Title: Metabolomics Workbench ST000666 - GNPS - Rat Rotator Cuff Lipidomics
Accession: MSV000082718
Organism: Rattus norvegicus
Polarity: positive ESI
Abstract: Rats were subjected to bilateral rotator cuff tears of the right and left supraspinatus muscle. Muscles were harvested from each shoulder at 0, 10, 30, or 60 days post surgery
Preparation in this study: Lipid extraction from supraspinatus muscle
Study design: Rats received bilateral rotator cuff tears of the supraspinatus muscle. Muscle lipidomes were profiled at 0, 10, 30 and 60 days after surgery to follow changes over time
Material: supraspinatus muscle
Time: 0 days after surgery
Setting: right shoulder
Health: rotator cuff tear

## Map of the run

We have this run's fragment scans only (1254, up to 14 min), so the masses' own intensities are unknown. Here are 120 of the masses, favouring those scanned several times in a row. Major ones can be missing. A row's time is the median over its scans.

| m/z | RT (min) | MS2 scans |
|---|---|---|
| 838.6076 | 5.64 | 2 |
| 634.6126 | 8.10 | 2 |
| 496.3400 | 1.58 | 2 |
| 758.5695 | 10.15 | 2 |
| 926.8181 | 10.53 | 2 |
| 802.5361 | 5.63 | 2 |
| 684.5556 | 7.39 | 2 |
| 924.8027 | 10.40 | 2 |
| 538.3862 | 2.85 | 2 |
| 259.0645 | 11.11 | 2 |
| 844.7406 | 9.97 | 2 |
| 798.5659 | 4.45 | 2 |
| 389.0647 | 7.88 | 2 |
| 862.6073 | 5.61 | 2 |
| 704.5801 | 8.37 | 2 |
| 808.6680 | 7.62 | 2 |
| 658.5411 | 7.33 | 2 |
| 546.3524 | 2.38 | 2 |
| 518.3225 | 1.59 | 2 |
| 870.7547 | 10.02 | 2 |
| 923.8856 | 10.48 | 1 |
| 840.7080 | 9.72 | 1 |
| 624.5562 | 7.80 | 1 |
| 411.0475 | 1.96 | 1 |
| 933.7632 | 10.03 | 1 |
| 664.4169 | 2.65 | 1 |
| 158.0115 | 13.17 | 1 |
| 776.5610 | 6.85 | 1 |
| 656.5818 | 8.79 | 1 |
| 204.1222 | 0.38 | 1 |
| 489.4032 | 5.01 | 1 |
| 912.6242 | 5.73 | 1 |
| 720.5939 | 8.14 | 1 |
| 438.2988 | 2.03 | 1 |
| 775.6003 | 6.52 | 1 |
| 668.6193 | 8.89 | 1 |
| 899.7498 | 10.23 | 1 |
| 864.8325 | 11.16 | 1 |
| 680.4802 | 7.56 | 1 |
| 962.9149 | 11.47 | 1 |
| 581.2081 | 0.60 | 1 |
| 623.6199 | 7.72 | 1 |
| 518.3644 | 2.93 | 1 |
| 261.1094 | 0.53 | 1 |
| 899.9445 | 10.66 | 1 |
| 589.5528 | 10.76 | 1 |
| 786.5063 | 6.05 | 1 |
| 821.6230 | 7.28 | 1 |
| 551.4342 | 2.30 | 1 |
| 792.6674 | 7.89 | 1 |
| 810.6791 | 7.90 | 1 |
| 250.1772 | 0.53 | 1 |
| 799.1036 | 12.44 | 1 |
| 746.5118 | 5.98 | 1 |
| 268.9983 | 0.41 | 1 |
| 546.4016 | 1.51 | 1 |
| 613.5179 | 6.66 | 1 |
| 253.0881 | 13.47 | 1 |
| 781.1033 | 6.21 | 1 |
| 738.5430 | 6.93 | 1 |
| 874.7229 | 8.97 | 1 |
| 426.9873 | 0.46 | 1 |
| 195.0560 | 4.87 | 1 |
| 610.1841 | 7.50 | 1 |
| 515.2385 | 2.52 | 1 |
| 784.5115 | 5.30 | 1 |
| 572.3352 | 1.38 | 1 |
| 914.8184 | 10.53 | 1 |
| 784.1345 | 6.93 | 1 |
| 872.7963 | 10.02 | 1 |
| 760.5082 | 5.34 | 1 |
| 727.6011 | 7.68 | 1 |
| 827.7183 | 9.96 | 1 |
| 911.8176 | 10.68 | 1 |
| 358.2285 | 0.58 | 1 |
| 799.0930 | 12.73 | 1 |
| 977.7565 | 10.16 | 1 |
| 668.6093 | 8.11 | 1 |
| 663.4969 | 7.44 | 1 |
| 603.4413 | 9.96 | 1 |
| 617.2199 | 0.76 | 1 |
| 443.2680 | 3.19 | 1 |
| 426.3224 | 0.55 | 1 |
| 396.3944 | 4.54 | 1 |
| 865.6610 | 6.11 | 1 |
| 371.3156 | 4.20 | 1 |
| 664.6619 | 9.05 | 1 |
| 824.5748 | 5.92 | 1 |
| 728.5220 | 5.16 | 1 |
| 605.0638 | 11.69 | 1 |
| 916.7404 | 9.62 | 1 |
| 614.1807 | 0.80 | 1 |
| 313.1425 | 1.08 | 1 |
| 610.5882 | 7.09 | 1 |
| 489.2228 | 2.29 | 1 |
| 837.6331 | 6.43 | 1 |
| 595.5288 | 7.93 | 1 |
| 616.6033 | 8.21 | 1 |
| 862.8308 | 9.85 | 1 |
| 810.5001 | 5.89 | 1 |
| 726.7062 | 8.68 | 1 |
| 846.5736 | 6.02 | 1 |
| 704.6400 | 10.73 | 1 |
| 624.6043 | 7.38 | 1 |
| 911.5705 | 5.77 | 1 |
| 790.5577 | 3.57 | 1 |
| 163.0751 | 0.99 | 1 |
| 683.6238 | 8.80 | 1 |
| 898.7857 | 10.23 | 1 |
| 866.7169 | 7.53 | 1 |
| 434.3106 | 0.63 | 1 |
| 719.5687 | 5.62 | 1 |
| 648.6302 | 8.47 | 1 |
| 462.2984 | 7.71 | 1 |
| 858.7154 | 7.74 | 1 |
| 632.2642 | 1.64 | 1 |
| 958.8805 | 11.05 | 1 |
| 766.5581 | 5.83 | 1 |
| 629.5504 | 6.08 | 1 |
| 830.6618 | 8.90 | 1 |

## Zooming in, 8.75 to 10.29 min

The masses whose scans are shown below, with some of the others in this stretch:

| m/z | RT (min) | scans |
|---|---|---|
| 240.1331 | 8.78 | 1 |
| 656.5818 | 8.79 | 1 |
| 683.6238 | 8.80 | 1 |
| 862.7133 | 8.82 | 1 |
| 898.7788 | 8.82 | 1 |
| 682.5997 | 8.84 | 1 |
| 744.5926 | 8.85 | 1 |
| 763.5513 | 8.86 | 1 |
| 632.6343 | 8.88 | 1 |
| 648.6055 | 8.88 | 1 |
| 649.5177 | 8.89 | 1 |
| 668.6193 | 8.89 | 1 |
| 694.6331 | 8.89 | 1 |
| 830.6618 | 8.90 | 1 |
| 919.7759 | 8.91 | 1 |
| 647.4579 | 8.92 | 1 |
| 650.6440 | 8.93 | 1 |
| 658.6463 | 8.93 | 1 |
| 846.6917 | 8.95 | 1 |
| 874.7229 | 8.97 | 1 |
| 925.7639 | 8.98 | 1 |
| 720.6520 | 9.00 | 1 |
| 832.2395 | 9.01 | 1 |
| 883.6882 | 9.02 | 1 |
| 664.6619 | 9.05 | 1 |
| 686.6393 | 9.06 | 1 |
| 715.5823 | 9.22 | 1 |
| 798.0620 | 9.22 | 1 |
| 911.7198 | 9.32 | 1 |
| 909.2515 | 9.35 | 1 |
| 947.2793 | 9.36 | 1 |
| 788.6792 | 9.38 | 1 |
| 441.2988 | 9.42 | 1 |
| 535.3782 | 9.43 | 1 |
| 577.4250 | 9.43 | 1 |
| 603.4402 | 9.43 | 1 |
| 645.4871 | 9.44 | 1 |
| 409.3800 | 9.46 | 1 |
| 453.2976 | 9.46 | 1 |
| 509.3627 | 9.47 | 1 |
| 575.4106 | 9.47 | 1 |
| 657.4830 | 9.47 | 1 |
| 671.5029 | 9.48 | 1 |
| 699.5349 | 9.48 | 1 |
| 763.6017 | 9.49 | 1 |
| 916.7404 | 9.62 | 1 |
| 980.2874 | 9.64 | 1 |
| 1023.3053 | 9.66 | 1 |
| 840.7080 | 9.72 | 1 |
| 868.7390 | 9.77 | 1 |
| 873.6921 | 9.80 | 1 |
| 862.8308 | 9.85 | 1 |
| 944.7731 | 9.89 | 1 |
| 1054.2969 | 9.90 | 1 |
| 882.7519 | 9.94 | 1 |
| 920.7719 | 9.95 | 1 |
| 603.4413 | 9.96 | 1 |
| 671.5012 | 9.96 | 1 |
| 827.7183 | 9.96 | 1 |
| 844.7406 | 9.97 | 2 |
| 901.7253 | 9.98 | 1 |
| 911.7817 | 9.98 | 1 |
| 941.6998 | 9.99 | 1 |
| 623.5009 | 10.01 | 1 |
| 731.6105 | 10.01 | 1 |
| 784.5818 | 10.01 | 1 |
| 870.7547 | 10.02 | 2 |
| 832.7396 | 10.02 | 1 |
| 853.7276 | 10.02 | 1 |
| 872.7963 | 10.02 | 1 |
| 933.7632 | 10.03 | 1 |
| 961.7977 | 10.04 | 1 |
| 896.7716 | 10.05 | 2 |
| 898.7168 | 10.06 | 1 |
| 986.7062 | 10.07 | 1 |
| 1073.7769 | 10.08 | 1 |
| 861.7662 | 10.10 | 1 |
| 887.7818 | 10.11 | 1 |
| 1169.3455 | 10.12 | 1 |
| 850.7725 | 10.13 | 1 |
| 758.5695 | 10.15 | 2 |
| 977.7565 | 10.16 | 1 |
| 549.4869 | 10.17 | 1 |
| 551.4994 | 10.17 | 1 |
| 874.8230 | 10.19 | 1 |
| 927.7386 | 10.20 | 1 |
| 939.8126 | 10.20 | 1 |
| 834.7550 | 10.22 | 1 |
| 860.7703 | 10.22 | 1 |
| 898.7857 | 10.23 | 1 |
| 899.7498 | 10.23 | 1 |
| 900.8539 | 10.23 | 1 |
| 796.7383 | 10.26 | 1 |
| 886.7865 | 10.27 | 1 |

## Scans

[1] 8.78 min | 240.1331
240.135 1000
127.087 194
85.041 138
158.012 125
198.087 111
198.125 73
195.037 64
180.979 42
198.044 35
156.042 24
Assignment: Not annotated.

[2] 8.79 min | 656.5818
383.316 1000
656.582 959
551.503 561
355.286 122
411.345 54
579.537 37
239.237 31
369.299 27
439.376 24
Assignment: Assigned product ions: 551.503 C35H67O4+, 383.316 C23H43O4+, 355.286 C21H39O4+. The ion is C39H78NO6+. Likely class: Glycerolipids.

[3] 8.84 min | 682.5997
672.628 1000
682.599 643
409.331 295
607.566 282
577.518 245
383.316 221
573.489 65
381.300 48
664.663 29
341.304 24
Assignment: The ion is C41H80NO6+.

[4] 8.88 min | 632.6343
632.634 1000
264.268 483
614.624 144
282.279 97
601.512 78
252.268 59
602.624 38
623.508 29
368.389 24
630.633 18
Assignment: Peaks explained: 614.624 C42H80NO+, 282.279 C18H36NO+, 264.268 C18H34N+, 252.268 C17H34N+. The ion is C42H82NO2+.

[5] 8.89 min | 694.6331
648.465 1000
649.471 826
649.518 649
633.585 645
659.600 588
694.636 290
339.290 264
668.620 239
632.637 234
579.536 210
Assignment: Best ion formula, uncertain: C43H84NO5+. Likely class: Glycerolipids.

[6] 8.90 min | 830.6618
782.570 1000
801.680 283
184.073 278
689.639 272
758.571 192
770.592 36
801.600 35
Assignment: Best ion formula, uncertain: C47H93NO8P+.

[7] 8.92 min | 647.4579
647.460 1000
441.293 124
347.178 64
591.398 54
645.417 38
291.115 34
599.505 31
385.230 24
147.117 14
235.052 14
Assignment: Assigned ions: 591.398 C38H56O3P+, 147.117 C11H15+. Likely formula C42H63O3P ([M+H]+, ion C42H64O3P+).
Structure candidates for C42H63O3P [M+H]+, most likely first: 0.40 Irgafos 168, CC(C)(C)c1ccc(OP(Oc2ccc(C(C)(C)C)cc2C(C)(C)C)Oc2ccc(C(C)(C)C)cc2C(C)(C)C)c(C(C)(C)C)c1; 0.03 tris(3,5-ditert-butylphenyl) phosphite, CC(C)(C)c1cc(OP(Oc2cc(C(C)(C)C)cc(C(C)(C)C)c2)Oc2cc(C(C)(C)C)cc(C(C)(C)C)c2)cc(C(C)(C)C)c1; 0.57 not listed

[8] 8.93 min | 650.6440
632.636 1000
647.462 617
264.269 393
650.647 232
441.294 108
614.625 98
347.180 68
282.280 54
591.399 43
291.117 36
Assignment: Fragment formulas: 632.636 C42H82NO2+, 614.625 C42H80NO+, 282.280 C18H36NO+, 264.269 C18H34N+. Fragments are those of a ceramide. Mass fits Cer 18:1;O2/24:0, C42H83NO3, as [M+H]+.

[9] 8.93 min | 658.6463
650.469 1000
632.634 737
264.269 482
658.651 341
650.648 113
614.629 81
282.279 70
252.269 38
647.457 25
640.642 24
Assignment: The ion is best explained as C44H84NO2+.

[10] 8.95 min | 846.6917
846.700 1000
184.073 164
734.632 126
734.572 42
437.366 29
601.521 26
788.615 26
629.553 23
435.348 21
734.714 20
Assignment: Level 3: PC 40:0 | C48H96NO8P | [M+H]+.

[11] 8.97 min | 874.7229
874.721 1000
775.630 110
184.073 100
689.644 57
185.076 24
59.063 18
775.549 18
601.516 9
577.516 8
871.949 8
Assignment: Fragments are those of a phosphatidylcholine. Mass fits PC 42:0, C50H100NO8P, as [M+H]+.

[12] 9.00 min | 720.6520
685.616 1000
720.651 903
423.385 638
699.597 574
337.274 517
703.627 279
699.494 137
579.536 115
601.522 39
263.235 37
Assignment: Assigned ions: 703.627 C45H83O5+, 685.616 C45H81O4+, 423.385 C27H51O3+, 337.274 C21H37O3+. [M+NH4]+ of DG 18:2_24:1, C45H82O5 (rule-based lipid annotation).

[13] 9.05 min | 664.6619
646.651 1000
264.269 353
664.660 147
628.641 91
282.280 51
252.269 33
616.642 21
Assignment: Assigned product ions: 646.651 C43H84NO2+, 628.641 C43H82NO+, 282.280 C18H36NO+, 264.269 C18H34N+. Lipid: Cer 18:1;O2/25:0 (C43H85NO3, [M+H]+).

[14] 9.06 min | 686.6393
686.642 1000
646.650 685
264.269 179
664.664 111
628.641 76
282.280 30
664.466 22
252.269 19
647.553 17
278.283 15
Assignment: Elutes with scan 13, and together they fit one molecule, C43H85NO3, as [M+H]+ there and [M+Na]+ here. Tentatively the lipid Cer 43:1;O2 (C43H85NO3, [M+Na]+). This ion alone may not settle the call.

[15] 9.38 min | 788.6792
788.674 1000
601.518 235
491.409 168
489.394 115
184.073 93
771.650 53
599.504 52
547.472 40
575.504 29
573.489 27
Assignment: Fragment formulas: 771.650 C49H87O6+, 601.518 C39H69O4+, 491.409 C31H55O4+, 489.394 C31H53O4+. triacylglycerol; TG 46:4; C49H86O6; [M+NH4]+.

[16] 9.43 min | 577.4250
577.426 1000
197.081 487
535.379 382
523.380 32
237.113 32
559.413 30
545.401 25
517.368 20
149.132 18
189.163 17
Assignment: Ranked ion formulas (unconfirmed): C38H57O4+ 0.80. Precursor loses C3H6 to 535.379.

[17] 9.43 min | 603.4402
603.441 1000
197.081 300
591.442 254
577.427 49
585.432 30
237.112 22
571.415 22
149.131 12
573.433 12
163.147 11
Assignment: Ranked ion formulas (unconfirmed): C40H59O4+ 0.77. The first would be C40H58O4 as [M+H]+.

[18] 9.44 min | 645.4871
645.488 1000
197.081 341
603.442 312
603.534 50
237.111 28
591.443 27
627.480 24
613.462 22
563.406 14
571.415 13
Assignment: Best ion formula, uncertain: C43H65O4+.

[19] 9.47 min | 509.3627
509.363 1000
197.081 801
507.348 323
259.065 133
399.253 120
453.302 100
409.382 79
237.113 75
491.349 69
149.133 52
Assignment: Ranked ion formulas (unconfirmed): C33H49O4+ 0.90. The first would be C33H48O4 as [M+H]+. Precursor loses C4H8 to 453.302. By mass alone: 149.133 C11H17+.

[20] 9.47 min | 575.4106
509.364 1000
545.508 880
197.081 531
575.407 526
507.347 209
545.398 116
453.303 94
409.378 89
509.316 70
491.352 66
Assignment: Precursor loses CH2O to 545.398, C5H8 to 507.347.

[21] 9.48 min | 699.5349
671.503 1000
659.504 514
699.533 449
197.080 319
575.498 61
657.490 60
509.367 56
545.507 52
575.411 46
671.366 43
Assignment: Reads as inorganic or metal-containing ion.

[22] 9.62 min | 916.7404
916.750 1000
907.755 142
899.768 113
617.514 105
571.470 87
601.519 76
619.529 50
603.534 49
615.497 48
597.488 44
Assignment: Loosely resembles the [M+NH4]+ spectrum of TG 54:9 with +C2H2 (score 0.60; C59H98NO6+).

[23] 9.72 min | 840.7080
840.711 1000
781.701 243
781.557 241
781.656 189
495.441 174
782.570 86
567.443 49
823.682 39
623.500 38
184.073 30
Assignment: Best ion formula, uncertain: C53H94NO6+.

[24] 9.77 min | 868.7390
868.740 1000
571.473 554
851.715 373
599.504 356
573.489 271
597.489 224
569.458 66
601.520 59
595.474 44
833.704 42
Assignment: Lipid: TG 52:6 (C55H94O6, [M+NH4]+).

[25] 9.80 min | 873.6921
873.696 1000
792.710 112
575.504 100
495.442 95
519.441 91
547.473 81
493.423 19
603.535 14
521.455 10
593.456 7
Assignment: Elutes with scan 24, and the two masses fit one molecule, C55H94O6, as [M+NH4]+ there and [M+Na]+ here. So this ion is probably C55H94NaO6+.

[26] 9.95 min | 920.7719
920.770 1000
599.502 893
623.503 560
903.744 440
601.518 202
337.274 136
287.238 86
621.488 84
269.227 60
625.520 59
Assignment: Assigned product ions: 903.744 C59H99O6+, 623.503 C41H67O4+, 599.502 C39H67O4+. Level 3: TG 56:8 | C59H98O6 | [M+NH4]+.

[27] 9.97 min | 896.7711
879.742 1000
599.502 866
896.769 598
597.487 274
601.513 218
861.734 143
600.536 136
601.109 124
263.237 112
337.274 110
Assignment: Fragments: 879.742 C57H99O6+, 861.734 C57H97O5+, 600.536 C39H70NO3+, 599.502 C39H67O4+, 597.487 C39H65O4+, 263.237 C18H31O+. Lipid: TG 54:6 (C57H98O6, [M+NH4]+).

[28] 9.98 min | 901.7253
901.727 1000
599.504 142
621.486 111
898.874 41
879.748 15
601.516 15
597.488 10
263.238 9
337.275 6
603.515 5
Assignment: Appears at about the same time as scan 27, and the two masses fit one molecule, C57H98O6, as [M+NH4]+ there and [M+Na]+ here. That would make the ion C57H98NaO6+.

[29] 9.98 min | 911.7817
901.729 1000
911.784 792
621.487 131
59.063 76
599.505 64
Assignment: The ion is C57H103N2O6+. This ion alone may not settle the call. Some main peaks are unassigned, so the spectrum may be mixed.

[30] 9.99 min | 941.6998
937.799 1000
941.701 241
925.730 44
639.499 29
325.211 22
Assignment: Comes out with scan 26, and together they fit one molecule, C59H98O6, as [M+NH4]+ there and [M+K]+ here. The ion is then C59H98KO6+.

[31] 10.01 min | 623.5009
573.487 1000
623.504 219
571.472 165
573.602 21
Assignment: Reads as inorganic or metal-containing ion. This scan alone may not settle the call.

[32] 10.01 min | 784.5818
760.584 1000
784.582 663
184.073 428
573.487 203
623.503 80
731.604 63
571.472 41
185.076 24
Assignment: Best ion formula, uncertain: C44H83NO8P+.

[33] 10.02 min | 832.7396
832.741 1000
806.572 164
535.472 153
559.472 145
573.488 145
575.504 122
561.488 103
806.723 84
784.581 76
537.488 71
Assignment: The ion is C52H98NO6+. Likely class: Glycerolipids.

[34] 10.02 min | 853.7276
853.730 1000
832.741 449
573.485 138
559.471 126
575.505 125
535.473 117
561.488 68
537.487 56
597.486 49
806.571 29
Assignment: Assigned product ions: 575.505 C37H67O4+, 573.485 C37H65O4+, 559.471 C36H63O4+, 535.473 C34H63O4+. Best ion formula, uncertain: C55H97O6+.

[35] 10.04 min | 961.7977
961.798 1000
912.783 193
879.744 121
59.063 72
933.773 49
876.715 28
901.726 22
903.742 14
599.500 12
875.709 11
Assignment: Best ion formula, uncertain: C61H105N2O6+. This ion alone may not settle the call.

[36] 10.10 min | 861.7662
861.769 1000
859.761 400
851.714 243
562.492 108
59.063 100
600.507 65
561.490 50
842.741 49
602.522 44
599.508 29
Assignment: Best ion formula, uncertain: C53H101N2O6+. This ion alone may not settle the call.

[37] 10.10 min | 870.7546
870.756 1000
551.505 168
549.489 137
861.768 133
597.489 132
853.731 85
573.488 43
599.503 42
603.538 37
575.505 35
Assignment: Peaks explained: 551.505 C35H67O4+, 549.489 C35H65O4+. [M+NH4]+ of TG 52:5, C55H96O6 (rule-based lipid annotation). Only the total of carbons and double bonds is known.

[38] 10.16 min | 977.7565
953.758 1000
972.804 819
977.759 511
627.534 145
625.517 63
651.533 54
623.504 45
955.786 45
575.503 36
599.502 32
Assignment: Best ion formula, uncertain: C63H102NaO6+.

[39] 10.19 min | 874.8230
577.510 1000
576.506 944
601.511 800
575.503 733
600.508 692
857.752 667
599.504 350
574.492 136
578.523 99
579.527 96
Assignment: Best ion formula, uncertain: C56H108NO5+.

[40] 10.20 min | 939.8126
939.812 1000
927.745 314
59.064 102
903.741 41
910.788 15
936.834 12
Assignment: The ion is C59H107N2O6+. This ion alone may not settle the call.

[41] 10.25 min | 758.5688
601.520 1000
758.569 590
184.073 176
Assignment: Likely formula C42H80NO8P ([M+H]+, ion C42H81NO8P+).

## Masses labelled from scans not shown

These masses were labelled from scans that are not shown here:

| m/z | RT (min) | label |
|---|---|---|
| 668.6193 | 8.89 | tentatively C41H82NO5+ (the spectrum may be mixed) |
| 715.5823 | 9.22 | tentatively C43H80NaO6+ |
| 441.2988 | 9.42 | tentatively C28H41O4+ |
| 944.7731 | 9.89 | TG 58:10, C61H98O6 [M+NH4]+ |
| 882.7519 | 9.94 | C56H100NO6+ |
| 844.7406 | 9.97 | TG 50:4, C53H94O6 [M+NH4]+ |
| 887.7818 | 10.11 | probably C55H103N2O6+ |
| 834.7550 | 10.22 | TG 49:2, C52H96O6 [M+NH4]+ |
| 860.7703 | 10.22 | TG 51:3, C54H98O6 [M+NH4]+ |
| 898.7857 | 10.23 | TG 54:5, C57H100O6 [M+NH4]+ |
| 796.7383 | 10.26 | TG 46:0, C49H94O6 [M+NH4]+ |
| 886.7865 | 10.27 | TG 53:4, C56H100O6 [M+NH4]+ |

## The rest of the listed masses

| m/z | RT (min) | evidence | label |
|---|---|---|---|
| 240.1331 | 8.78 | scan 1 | unknown |
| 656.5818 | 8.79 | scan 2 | C39H78NO6+ |
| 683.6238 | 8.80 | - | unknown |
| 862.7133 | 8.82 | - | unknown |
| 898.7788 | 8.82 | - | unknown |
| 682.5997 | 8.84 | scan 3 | C41H80NO6+ |
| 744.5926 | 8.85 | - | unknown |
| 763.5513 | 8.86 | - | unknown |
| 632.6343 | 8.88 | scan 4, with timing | probably [M+H-H2O]+ of the molecule that gives 650.6440 (Cer 18:1;O2/24:0) |
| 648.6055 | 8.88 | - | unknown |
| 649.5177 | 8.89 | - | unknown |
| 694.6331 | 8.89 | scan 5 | tentatively C43H84NO5+ |
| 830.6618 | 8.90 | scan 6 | tentatively C47H93NO8P+ |
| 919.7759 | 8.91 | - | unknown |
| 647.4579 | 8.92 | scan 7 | probably C42H63O3P [M+H]+ |
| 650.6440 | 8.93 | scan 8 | Cer 18:1;O2/24:0, C42H83NO3 [M+H]+ |
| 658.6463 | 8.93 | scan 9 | C44H84NO2+ |
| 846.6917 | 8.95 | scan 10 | PC 40:0, C48H96NO8P [M+H]+ |
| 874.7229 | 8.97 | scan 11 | PC 42:0, C50H100NO8P [M+H]+ |
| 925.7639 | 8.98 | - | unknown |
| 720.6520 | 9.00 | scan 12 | DG 18:2_24:1, C45H82O5 [M+NH4]+ |
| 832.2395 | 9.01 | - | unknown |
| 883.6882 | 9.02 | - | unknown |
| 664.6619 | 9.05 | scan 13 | Cer 18:1;O2/25:0, C43H85NO3 [M+H]+ |
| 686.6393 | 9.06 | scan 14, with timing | probably [M+Na]+ of the molecule that gives 664.6619 (Cer 18:1;O2/25:0) |
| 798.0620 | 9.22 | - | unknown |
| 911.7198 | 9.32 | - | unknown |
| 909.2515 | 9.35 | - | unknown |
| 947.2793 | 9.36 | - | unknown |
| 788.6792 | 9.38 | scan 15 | TG 46:4, C49H86O6 [M+NH4]+ |
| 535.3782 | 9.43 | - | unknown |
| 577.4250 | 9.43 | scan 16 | unknown |
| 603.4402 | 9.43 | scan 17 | unknown |
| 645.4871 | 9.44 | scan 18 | tentatively C43H65O4+ |
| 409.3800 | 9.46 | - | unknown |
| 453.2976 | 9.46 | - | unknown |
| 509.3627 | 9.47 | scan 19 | unknown |
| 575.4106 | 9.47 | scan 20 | unknown |
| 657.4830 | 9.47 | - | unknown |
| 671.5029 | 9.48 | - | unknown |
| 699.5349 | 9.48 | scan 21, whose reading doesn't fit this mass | unknown |
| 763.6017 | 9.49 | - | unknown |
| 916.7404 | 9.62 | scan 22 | unknown |
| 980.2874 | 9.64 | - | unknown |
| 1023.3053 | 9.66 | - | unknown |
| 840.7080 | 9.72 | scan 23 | tentatively C53H94NO6+ |
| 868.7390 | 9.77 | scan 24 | TG 52:6, C55H94O6 [M+NH4]+ |
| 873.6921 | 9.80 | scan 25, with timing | probably [M+Na]+ of the molecule that gives 868.7390 (TG 52:6) |
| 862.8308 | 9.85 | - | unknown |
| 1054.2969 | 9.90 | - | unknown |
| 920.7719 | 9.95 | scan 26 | TG 56:8, C59H98O6 [M+NH4]+ |
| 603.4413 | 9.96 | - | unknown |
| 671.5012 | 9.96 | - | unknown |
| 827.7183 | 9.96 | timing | probably [M+H]+ of the molecule that gives 844.7406 (TG 50:4) |
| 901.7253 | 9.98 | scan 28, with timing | probably [M+Na]+ of the molecule that gives 896.7716 (TG 54:6) |
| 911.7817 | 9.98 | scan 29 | probably C57H103N2O6+ (the spectrum may be mixed) |
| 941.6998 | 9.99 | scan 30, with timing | probably [M+K]+ of the molecule that gives 920.7719 (TG 56:8) |
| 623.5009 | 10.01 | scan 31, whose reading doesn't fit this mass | unknown |
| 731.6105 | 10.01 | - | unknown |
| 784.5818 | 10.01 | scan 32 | tentatively C44H83NO8P+ |
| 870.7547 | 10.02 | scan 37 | TG 52:5, C55H96O6 [M+NH4]+ |
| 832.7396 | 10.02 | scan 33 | C52H98NO6+ |
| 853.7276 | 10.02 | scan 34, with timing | probably [M+H]+ of the molecule that gives 870.7547 (TG 52:5) |
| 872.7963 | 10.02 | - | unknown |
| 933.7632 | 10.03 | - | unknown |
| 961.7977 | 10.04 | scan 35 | tentatively C61H105N2O6+ |
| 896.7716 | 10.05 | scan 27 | TG 54:6, C57H98O6 [M+NH4]+ |
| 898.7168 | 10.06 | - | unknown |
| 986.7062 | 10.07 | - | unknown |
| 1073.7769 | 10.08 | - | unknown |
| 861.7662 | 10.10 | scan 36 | tentatively C53H101N2O6+ |
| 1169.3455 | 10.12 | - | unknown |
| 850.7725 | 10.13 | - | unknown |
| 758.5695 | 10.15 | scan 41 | probably C42H80NO8P [M+H]+ |
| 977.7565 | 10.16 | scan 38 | tentatively C63H102NaO6+ |
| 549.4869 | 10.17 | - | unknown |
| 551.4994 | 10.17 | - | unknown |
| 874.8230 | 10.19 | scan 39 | tentatively C56H108NO5+ |
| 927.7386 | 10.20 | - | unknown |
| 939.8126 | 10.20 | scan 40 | probably C59H107N2O6+ |
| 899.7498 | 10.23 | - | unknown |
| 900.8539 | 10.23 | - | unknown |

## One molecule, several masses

- At 8.93 min, 2 masses probably come from one molecule, Cer 18:1;O2/24:0 (C42H83NO3): 650.6440 [M+H]+ and 632.6343 [M+H-H2O]+.
- At 9.05 min, 2 masses probably come from one molecule, Cer 18:1;O2/25:0 (C43H85NO3): 664.6619 [M+H]+ and 686.6393 [M+Na]+.
- At 9.77 min, 2 masses probably come from one molecule, TG 52:6 (C55H94O6): 868.7390 [M+NH4]+ and 873.6921 [M+Na]+.
- At 9.95 min, 2 masses probably come from one molecule, TG 56:8 (C59H98O6): 920.7719 [M+NH4]+ and 941.6998 [M+K]+.
- At 9.97 min, 2 masses probably come from one molecule, TG 50:4 (C53H94O6): 844.7406 [M+NH4]+ and 827.7183 [M+H]+.
- At 10.02 min, 2 masses probably come from one molecule, TG 52:5 (C55H96O6): 870.7547 [M+NH4]+ and 853.7276 [M+H]+.
- At 10.05 min, 2 masses probably come from one molecule, TG 54:6 (C57H98O6): 896.7716 [M+NH4]+ and 901.7253 [M+Na]+.